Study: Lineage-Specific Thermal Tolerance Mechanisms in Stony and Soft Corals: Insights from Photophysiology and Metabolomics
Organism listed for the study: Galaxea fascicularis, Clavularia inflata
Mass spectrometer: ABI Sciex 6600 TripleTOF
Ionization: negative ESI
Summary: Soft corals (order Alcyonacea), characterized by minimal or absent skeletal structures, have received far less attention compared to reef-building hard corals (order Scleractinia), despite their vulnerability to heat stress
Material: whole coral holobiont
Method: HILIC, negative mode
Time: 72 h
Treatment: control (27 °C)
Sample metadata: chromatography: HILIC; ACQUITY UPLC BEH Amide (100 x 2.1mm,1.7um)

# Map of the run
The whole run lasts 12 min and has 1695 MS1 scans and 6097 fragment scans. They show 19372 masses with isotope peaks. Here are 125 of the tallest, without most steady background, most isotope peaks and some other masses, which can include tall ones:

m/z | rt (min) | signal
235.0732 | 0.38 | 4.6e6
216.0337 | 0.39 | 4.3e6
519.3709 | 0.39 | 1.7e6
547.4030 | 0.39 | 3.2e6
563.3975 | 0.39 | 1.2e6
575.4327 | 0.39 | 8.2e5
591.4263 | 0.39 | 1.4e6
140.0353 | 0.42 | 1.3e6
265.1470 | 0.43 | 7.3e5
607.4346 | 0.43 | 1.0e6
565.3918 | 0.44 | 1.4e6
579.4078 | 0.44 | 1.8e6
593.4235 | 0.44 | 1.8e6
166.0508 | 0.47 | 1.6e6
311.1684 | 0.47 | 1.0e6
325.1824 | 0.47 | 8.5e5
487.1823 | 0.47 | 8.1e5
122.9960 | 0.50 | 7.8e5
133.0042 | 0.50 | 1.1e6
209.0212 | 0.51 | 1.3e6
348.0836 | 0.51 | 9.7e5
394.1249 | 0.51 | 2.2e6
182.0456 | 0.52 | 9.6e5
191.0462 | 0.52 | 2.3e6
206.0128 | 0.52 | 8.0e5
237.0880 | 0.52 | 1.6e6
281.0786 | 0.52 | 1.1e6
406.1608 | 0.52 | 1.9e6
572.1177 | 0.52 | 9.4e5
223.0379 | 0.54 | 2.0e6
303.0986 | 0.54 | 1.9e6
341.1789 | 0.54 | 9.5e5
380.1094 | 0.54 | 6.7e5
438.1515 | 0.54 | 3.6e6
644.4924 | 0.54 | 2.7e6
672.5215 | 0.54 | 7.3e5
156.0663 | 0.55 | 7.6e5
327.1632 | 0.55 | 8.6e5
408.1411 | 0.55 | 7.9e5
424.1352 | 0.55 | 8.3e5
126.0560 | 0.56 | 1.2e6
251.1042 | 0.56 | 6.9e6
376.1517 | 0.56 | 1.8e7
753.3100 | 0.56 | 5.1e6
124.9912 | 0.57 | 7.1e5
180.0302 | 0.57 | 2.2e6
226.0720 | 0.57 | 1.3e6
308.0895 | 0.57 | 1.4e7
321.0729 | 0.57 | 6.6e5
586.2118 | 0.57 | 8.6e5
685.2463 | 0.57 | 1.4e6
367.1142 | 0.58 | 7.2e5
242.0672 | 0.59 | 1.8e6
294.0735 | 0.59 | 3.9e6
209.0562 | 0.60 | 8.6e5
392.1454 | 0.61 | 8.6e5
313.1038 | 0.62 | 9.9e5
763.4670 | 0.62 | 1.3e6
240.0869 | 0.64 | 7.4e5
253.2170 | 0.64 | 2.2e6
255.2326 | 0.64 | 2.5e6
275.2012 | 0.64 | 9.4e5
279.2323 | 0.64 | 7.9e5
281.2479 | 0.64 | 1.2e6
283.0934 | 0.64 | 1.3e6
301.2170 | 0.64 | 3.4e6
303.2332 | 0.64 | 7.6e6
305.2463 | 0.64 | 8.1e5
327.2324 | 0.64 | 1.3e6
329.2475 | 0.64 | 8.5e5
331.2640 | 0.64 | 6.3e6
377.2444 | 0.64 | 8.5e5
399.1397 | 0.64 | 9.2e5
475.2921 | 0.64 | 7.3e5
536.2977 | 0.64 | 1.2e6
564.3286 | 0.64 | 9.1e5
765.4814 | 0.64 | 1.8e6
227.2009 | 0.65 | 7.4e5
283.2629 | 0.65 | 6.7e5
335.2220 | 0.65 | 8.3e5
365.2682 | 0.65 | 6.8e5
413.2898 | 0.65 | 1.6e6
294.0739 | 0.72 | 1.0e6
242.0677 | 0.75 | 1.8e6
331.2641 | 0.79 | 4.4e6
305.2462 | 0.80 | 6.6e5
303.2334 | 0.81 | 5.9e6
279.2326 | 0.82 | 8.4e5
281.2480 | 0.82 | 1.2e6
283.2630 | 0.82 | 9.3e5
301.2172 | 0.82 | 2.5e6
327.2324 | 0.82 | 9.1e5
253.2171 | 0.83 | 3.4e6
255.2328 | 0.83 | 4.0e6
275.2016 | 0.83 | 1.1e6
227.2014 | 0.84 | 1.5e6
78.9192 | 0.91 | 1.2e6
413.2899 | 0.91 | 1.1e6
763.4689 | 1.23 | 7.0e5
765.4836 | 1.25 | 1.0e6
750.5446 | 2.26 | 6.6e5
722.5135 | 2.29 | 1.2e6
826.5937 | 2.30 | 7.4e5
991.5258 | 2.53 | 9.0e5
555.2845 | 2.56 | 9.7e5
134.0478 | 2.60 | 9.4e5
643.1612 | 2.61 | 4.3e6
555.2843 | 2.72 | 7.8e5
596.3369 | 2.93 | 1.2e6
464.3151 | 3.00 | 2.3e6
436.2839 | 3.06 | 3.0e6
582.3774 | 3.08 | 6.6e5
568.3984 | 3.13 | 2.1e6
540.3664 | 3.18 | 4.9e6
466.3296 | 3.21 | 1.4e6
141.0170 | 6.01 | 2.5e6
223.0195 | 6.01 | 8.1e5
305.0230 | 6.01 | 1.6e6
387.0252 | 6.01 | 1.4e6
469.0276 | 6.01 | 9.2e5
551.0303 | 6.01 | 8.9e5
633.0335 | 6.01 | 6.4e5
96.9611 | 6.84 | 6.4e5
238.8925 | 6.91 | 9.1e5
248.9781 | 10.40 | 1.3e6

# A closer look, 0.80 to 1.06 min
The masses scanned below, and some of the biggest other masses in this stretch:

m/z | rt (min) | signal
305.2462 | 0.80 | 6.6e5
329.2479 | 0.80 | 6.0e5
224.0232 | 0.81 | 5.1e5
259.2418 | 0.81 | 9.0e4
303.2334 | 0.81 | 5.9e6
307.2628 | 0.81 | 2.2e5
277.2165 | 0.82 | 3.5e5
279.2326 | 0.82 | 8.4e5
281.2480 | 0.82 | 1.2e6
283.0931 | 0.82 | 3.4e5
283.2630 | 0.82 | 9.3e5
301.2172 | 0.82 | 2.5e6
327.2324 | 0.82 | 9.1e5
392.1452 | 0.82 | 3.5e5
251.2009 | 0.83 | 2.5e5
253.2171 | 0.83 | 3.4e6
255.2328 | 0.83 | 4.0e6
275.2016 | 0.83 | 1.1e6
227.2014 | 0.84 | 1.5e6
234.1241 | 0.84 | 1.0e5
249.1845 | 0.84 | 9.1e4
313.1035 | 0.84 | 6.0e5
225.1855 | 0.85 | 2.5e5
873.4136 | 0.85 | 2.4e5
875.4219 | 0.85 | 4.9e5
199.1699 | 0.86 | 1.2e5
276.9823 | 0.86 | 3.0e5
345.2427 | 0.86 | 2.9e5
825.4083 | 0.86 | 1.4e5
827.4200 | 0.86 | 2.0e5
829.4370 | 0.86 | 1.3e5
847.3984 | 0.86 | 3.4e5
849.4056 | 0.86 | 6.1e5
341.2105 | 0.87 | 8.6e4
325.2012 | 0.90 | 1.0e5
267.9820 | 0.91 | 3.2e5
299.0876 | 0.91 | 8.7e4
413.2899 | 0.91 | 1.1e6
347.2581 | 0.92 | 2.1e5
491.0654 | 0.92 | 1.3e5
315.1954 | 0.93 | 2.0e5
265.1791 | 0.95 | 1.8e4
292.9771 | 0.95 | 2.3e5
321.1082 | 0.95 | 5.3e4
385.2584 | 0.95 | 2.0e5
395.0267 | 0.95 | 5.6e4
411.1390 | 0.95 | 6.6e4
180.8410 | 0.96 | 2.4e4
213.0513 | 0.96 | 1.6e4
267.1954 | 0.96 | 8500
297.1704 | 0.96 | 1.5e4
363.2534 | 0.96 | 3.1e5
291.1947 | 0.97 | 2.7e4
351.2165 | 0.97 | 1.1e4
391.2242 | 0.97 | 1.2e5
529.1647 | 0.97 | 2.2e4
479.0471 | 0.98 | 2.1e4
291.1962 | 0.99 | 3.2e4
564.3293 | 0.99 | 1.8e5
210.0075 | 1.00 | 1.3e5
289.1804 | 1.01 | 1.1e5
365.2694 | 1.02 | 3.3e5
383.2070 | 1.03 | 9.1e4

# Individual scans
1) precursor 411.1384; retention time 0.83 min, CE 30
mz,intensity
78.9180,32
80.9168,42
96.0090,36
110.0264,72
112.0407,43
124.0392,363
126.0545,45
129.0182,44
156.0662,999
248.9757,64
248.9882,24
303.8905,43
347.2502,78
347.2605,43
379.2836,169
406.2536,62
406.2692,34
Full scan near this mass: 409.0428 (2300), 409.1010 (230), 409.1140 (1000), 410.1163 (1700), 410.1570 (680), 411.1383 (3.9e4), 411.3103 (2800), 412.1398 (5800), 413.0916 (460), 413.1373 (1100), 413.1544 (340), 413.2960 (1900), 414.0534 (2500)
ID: Formula candidates: C18H23N2O9-, score 0.28; C22H23N2O4S-, score 0.10.

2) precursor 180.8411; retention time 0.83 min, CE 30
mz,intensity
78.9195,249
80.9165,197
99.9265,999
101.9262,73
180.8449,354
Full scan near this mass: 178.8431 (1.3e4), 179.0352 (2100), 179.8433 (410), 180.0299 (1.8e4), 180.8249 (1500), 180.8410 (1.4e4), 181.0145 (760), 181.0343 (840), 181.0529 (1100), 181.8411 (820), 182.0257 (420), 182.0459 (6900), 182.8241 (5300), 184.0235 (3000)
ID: Reads as inorganic or metal-containing ion. (p = 0.80)

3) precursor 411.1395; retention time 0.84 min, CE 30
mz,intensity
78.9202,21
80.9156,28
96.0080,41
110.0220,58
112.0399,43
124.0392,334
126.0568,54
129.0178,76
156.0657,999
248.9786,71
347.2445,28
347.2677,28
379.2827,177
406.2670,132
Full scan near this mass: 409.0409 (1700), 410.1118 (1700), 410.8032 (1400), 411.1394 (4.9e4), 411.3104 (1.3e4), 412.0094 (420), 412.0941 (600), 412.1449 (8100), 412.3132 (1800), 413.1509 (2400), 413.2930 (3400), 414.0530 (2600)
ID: Formula candidates: C18H23N2O9-, score 0.28.

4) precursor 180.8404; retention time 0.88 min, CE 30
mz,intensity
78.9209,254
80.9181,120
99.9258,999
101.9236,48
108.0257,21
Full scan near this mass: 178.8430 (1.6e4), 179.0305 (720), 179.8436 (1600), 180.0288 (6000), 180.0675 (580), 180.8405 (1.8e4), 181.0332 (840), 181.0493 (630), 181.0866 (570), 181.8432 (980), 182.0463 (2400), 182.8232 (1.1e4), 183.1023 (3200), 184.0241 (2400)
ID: Reads as inorganic or metal-containing ion. (p = 0.80)

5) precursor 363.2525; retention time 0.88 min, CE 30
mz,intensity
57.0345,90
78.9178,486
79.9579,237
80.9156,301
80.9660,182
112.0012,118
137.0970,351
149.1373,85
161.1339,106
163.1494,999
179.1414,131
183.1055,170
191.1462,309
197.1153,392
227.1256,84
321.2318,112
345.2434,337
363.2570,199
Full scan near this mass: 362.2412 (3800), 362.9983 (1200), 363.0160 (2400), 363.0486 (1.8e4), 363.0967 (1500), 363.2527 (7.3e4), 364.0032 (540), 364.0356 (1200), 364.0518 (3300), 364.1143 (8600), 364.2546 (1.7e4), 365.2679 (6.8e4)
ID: Tentative composition C22H35O4-.

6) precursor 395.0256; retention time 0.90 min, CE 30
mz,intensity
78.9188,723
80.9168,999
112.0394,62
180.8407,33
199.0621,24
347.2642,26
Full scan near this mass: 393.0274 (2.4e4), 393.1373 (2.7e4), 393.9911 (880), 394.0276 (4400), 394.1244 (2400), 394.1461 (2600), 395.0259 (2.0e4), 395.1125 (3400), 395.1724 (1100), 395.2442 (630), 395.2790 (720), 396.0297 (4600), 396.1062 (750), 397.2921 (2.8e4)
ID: Reads as inorganic or metal-containing ion. (p = 0.80)

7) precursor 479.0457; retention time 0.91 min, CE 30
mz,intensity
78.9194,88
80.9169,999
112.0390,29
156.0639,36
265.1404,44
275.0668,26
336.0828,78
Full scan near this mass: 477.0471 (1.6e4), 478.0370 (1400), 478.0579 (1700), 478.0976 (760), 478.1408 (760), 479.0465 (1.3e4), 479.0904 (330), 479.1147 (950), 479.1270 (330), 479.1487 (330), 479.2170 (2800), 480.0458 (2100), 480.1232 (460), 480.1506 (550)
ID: Reads as inorganic or metal-containing ion. A better scan would help confirm this. (p = 0.78)

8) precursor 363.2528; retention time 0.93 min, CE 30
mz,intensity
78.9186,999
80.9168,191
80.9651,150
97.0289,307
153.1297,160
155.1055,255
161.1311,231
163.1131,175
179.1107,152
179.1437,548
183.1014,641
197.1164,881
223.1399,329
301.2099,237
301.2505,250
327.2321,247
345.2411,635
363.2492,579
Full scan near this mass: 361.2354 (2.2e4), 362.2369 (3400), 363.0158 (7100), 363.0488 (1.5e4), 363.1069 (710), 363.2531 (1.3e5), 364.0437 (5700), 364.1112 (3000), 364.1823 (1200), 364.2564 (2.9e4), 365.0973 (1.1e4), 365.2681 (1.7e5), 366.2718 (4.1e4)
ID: Ion C22H35O4-, likely [M-H]- of C22H36O4; structure open. (p = 0.94).
Assigned peaks:
- 345.2411 C22H33O3- loss of H2O
- 327.2321 C22H31O2- loss of 2 H2O
- 301.2505 C21H33O- loss of CH2O3
- 197.1164 C11H17O3-
- 183.1014 C10H15O3-
- 179.1437 C12H19O-
- 163.1131 C11H15O-
- 153.1297 C10H17O-
- 97.0289 C5H5O2-

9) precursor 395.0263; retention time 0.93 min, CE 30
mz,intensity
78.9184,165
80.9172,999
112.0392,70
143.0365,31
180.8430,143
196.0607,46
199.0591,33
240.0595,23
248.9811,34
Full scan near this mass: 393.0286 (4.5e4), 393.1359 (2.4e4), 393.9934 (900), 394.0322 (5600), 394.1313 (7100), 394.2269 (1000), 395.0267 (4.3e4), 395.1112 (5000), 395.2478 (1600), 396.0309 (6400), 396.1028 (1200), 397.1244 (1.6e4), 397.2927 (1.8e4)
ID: Reads as inorganic or metal-containing ion. (p = 0.80)

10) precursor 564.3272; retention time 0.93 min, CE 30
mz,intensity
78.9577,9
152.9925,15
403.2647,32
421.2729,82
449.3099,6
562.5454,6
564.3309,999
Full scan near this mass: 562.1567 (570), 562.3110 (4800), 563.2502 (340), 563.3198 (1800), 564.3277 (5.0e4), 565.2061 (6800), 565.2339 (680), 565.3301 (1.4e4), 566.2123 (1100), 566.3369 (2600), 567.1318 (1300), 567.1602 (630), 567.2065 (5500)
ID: Ion C27H51NO9P-, likely [M-H]- of C27H52NO9P; structure open. (p = 0.97).
Assigned peaks:
- 564.3309 precursor
- 421.2729 C21H42O6P-
- 78.9577 O3P-

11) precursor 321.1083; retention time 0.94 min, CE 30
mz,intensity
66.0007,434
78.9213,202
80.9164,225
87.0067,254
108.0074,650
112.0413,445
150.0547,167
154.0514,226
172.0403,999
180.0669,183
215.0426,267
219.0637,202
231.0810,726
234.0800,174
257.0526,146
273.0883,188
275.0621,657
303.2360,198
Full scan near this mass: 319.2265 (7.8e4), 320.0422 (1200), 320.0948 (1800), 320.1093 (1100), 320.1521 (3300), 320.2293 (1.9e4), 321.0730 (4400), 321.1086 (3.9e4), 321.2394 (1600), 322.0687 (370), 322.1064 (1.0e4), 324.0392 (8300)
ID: Tentative composition C15H17N2O6-. (p = 0.52).
Candidates for C15H18N2O6 [M-H]-, with the chance of each:
- CCOC(=O)C(=CNc1ccc(C)c([N+](=O)[O-])c1)C(=O)OCC: 0.14
- CCOC(=O)C(=CNc1cc(C)ccc1[N+](=O)[O-])C(=O)OCC: 0.04
- none of these: 0.82
Assigned peaks:
- 273.0883 C14H13N2O4- loss of CH4O2
- 180.0669 C9H10NO3-
- 172.0403 C10H6NO2-
- 154.0514 C7H8NO3-
- 150.0547 C8H8NO2-
- 112.0413 C5H6NO2-

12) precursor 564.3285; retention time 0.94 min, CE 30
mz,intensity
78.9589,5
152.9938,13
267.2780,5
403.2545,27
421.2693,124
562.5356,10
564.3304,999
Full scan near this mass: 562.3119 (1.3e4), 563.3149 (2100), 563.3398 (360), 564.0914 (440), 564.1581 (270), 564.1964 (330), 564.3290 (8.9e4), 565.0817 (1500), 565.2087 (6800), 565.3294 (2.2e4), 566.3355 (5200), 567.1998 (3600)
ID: Ion C27H51NO9P-, likely [M-H]- of C27H52NO9P; structure open. (p = 0.97).
Assigned peaks:
- 564.3304 precursor
- 421.2693 C21H42O6P-
- 78.9589 O3P-

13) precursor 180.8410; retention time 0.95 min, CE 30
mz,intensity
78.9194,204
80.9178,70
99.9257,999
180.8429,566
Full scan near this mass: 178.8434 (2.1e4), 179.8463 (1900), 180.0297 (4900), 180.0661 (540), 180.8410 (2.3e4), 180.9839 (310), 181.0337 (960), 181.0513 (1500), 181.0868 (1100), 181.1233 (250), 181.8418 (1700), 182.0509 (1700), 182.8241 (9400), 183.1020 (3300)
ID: Reads as inorganic or metal-containing ion. (p = 0.80)

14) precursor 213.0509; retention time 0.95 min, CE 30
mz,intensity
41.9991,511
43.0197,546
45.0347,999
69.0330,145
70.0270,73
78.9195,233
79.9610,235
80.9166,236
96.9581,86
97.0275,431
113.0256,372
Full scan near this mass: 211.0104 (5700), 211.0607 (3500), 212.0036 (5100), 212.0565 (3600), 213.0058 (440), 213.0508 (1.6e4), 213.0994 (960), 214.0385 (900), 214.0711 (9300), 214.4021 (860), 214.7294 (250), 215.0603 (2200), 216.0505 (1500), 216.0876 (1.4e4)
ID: Formula candidates: C8H9N2O5-, score 0.88. The first would be C8H10N2O5 as [M-H]-. Under C8H9N2O5-: peaks explained: 113.0256 C5H5O3-, 97.0275 C5H5O2-, 69.0330 C4H5O-, 45.0347 C2H5O-, 43.0197 C2H3O-, 41.9991 CNO-.

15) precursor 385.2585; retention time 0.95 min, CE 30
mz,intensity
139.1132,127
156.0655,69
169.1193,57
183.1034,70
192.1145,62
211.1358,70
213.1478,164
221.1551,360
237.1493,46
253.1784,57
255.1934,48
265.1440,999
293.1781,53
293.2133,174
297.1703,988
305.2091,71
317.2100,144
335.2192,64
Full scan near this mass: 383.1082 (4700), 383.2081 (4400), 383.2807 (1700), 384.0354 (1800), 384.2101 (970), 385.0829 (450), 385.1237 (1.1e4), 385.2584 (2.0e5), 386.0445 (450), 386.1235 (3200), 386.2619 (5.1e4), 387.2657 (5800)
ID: Formula candidates: C22H33N4O2-, score 0.09.

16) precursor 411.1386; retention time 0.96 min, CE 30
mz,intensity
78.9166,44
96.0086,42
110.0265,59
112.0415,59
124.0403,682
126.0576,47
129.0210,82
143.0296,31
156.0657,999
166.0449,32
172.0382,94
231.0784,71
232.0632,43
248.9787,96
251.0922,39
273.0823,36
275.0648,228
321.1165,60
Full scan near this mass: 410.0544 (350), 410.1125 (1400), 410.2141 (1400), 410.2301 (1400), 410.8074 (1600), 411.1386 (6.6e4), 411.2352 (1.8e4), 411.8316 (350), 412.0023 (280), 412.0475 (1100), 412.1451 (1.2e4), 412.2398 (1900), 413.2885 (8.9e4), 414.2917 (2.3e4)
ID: Low-mass fragments fit 112.0415 C5H6NO2-.

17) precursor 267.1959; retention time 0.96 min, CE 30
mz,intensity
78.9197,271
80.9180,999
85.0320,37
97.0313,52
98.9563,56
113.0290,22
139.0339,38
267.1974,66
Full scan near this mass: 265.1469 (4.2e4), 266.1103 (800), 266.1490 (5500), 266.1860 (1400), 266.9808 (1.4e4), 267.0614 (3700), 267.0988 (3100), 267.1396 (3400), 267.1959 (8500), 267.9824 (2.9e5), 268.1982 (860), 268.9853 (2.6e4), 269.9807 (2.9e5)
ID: Tentative composition C16H27O3-. A better scan would help confirm this. Some main peaks are unassigned, so the spectrum may be mixed. The spectrum may be mixed.

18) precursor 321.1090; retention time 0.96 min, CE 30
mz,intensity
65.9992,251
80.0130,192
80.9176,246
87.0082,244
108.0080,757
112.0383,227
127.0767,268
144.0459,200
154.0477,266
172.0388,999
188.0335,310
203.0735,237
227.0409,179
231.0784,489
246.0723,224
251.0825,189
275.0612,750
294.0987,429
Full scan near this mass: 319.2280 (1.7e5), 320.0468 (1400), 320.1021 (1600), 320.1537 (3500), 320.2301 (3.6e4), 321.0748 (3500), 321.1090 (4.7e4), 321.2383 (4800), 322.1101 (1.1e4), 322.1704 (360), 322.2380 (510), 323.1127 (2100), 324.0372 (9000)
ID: Precursor loses HCN to 294.0987. Low-mass fragments fit 87.0082 C3H3O3-.

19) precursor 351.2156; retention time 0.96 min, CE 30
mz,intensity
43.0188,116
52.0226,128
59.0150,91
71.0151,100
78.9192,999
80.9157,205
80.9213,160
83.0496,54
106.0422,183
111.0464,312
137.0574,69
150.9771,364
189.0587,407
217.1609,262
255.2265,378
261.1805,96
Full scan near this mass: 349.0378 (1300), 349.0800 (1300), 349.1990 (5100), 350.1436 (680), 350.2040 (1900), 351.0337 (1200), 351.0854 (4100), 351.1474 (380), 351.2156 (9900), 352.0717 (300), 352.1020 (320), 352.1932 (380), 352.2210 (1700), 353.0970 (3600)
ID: Tentative composition C20H31O5-. This ion alone may not settle the call. Some main peaks are unassigned, so the spectrum may be mixed.

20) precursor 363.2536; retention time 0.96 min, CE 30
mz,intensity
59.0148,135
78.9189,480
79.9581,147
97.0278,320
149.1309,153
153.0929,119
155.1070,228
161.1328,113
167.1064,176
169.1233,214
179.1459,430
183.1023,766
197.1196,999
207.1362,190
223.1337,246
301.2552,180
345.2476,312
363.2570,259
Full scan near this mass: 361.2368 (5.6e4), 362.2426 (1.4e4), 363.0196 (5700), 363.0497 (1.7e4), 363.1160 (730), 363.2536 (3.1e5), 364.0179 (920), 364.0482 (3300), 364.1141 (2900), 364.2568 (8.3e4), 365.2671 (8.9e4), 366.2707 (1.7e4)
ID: Ion C22H35O4-, likely [M-H]- of C22H36O4; structure open. (p = 0.97).
Assigned peaks:
- 363.2570 precursor
- 301.2552 C21H33O- loss of CH2O3
- 223.1337 C13H19O3-
- 197.1196 C11H17O3-
- 183.1023 C10H15O3-
- 179.1459 C12H19O-
- 169.1233 C10H17O2-
- 167.1064 C10H15O2-
- 161.1328 C12H17-
- 155.1070 C9H15O2-
- 153.0929 C9H13O2-
- 97.0278 C5H5O2-
- 59.0148 C2H3O2-

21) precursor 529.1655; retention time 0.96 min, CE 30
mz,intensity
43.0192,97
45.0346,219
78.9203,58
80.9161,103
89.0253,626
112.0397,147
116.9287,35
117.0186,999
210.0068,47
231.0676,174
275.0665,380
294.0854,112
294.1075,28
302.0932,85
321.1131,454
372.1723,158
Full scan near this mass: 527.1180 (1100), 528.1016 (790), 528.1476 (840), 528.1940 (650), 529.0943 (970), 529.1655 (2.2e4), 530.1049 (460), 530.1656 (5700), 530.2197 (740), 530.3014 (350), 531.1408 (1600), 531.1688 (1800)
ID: Formula candidates: C22H29N2O13-, score 0.33. Low-mass fragments fit 45.0346 C2H5O-, 43.0192 C2H3O-.

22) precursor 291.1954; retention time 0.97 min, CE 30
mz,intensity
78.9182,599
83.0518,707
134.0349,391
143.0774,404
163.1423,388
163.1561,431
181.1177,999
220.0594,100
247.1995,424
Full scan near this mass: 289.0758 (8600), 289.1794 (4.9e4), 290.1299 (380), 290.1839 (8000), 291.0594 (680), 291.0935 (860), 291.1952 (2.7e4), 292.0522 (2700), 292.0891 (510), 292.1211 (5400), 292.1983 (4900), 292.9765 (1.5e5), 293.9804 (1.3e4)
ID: Tentative composition C18H27O3-. A better scan would help confirm this. Some main peaks are unassigned, so the spectrum may be mixed.

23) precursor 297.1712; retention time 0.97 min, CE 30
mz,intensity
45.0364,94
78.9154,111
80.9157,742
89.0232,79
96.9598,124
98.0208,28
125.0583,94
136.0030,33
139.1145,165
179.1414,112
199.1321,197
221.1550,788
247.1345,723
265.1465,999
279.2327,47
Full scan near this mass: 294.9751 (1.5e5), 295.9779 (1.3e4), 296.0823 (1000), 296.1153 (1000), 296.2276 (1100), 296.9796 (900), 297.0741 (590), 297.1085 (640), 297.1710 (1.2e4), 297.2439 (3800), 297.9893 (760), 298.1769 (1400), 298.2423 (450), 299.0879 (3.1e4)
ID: Ion C16H25O5-, likely [M-H]- of C16H26O5; structure open. A better scan would help confirm this. (p = 0.92).
Candidates for C16H26O5 [M-H]-, with the chance of each:
- 9-(2-methoxy-3,4-dimethyl-5-oxofuran-2-yl)nonanoic acid, COC1(CCCCCCCCC(=O)O)OC(=O)C(C)=C1C (in silico): 0.12
- none of these: 0.88
Assigned peaks:
- 265.1465 C15H21O4- loss of CH4O
- 247.1345 C15H19O3-
- 221.1550 C14H21O2- loss of C2H4O3
- 199.1321 C11H19O3- loss of C5H6O2
- 139.1145 C9H15O-
- 89.0232 C3H5O3-
- 45.0364 C2H5O-

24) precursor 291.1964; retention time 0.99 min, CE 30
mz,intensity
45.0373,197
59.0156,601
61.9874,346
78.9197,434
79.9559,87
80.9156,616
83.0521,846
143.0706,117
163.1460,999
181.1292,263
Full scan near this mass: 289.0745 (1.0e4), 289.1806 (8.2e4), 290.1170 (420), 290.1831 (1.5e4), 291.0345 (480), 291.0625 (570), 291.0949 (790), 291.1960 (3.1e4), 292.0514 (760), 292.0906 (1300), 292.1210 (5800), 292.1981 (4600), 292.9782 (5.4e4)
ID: Tentative composition C18H27O3-. A better scan would help confirm this. Some main peaks are unassigned, so the spectrum may be mixed.

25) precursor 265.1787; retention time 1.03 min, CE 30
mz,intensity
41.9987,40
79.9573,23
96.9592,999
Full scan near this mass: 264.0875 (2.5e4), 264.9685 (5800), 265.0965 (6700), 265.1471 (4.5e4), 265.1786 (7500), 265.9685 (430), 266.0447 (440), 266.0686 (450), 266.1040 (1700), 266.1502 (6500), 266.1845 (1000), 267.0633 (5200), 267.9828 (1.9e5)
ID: Tentative composition C16H25O3-. This ion alone may not settle the call. Some main peaks are unassigned, so the spectrum may be mixed. The spectrum may be mixed.

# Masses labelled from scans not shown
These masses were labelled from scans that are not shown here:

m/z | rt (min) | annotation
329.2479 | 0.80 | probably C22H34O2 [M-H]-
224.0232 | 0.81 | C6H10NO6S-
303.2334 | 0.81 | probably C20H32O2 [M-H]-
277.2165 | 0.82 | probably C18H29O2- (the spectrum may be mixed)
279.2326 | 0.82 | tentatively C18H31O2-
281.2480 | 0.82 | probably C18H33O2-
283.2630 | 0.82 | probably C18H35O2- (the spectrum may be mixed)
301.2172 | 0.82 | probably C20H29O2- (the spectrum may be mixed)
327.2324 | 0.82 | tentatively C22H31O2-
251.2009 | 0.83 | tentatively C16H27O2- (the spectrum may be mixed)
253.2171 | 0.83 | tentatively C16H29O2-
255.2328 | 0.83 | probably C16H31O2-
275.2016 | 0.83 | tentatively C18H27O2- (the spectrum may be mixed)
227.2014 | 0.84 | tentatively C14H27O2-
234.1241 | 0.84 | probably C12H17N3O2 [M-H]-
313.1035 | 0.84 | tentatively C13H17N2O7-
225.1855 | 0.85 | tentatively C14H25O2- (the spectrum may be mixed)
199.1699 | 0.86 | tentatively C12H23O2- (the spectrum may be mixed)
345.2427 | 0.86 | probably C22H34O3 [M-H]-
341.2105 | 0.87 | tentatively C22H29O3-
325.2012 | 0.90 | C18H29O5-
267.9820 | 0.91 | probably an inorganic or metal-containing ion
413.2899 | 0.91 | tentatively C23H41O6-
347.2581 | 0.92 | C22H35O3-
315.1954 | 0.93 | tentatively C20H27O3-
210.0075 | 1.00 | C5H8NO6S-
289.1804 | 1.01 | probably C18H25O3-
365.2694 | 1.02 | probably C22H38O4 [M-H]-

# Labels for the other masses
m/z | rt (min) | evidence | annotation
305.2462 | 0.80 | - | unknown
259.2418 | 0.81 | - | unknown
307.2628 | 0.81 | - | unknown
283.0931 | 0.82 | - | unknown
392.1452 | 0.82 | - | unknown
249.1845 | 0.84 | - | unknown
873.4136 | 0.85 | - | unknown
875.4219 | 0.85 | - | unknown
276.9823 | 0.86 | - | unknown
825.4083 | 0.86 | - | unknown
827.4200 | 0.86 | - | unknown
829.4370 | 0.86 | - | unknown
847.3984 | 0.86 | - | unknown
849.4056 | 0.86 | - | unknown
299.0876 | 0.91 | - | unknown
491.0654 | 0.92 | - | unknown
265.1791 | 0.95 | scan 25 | tentatively C16H25O3- (the spectrum may be mixed)
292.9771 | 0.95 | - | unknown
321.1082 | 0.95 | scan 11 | tentatively C15H17N2O6-
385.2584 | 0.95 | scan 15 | unknown
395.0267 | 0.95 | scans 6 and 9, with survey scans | probably an isotope peak of 393.0284
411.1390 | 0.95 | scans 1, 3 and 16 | unknown
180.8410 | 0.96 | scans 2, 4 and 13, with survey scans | probably an isotope peak of 178.8432
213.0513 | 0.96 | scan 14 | unknown
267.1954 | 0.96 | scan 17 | tentatively C16H27O3- (the spectrum may be mixed)
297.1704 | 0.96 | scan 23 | probably C16H26O5 [M-H]-
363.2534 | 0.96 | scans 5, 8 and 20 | probably C22H36O4 [M-H]-
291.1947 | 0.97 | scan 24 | tentatively C18H27O3- (the spectrum may be mixed)
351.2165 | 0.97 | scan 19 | tentatively C20H31O5- (the spectrum may be mixed)
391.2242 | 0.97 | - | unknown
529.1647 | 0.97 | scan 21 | unknown
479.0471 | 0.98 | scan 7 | probably an inorganic or metal-containing ion
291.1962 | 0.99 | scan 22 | tentatively C18H27O3- (the spectrum may be mixed)
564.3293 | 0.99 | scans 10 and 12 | probably C27H52NO9P [M-H]-
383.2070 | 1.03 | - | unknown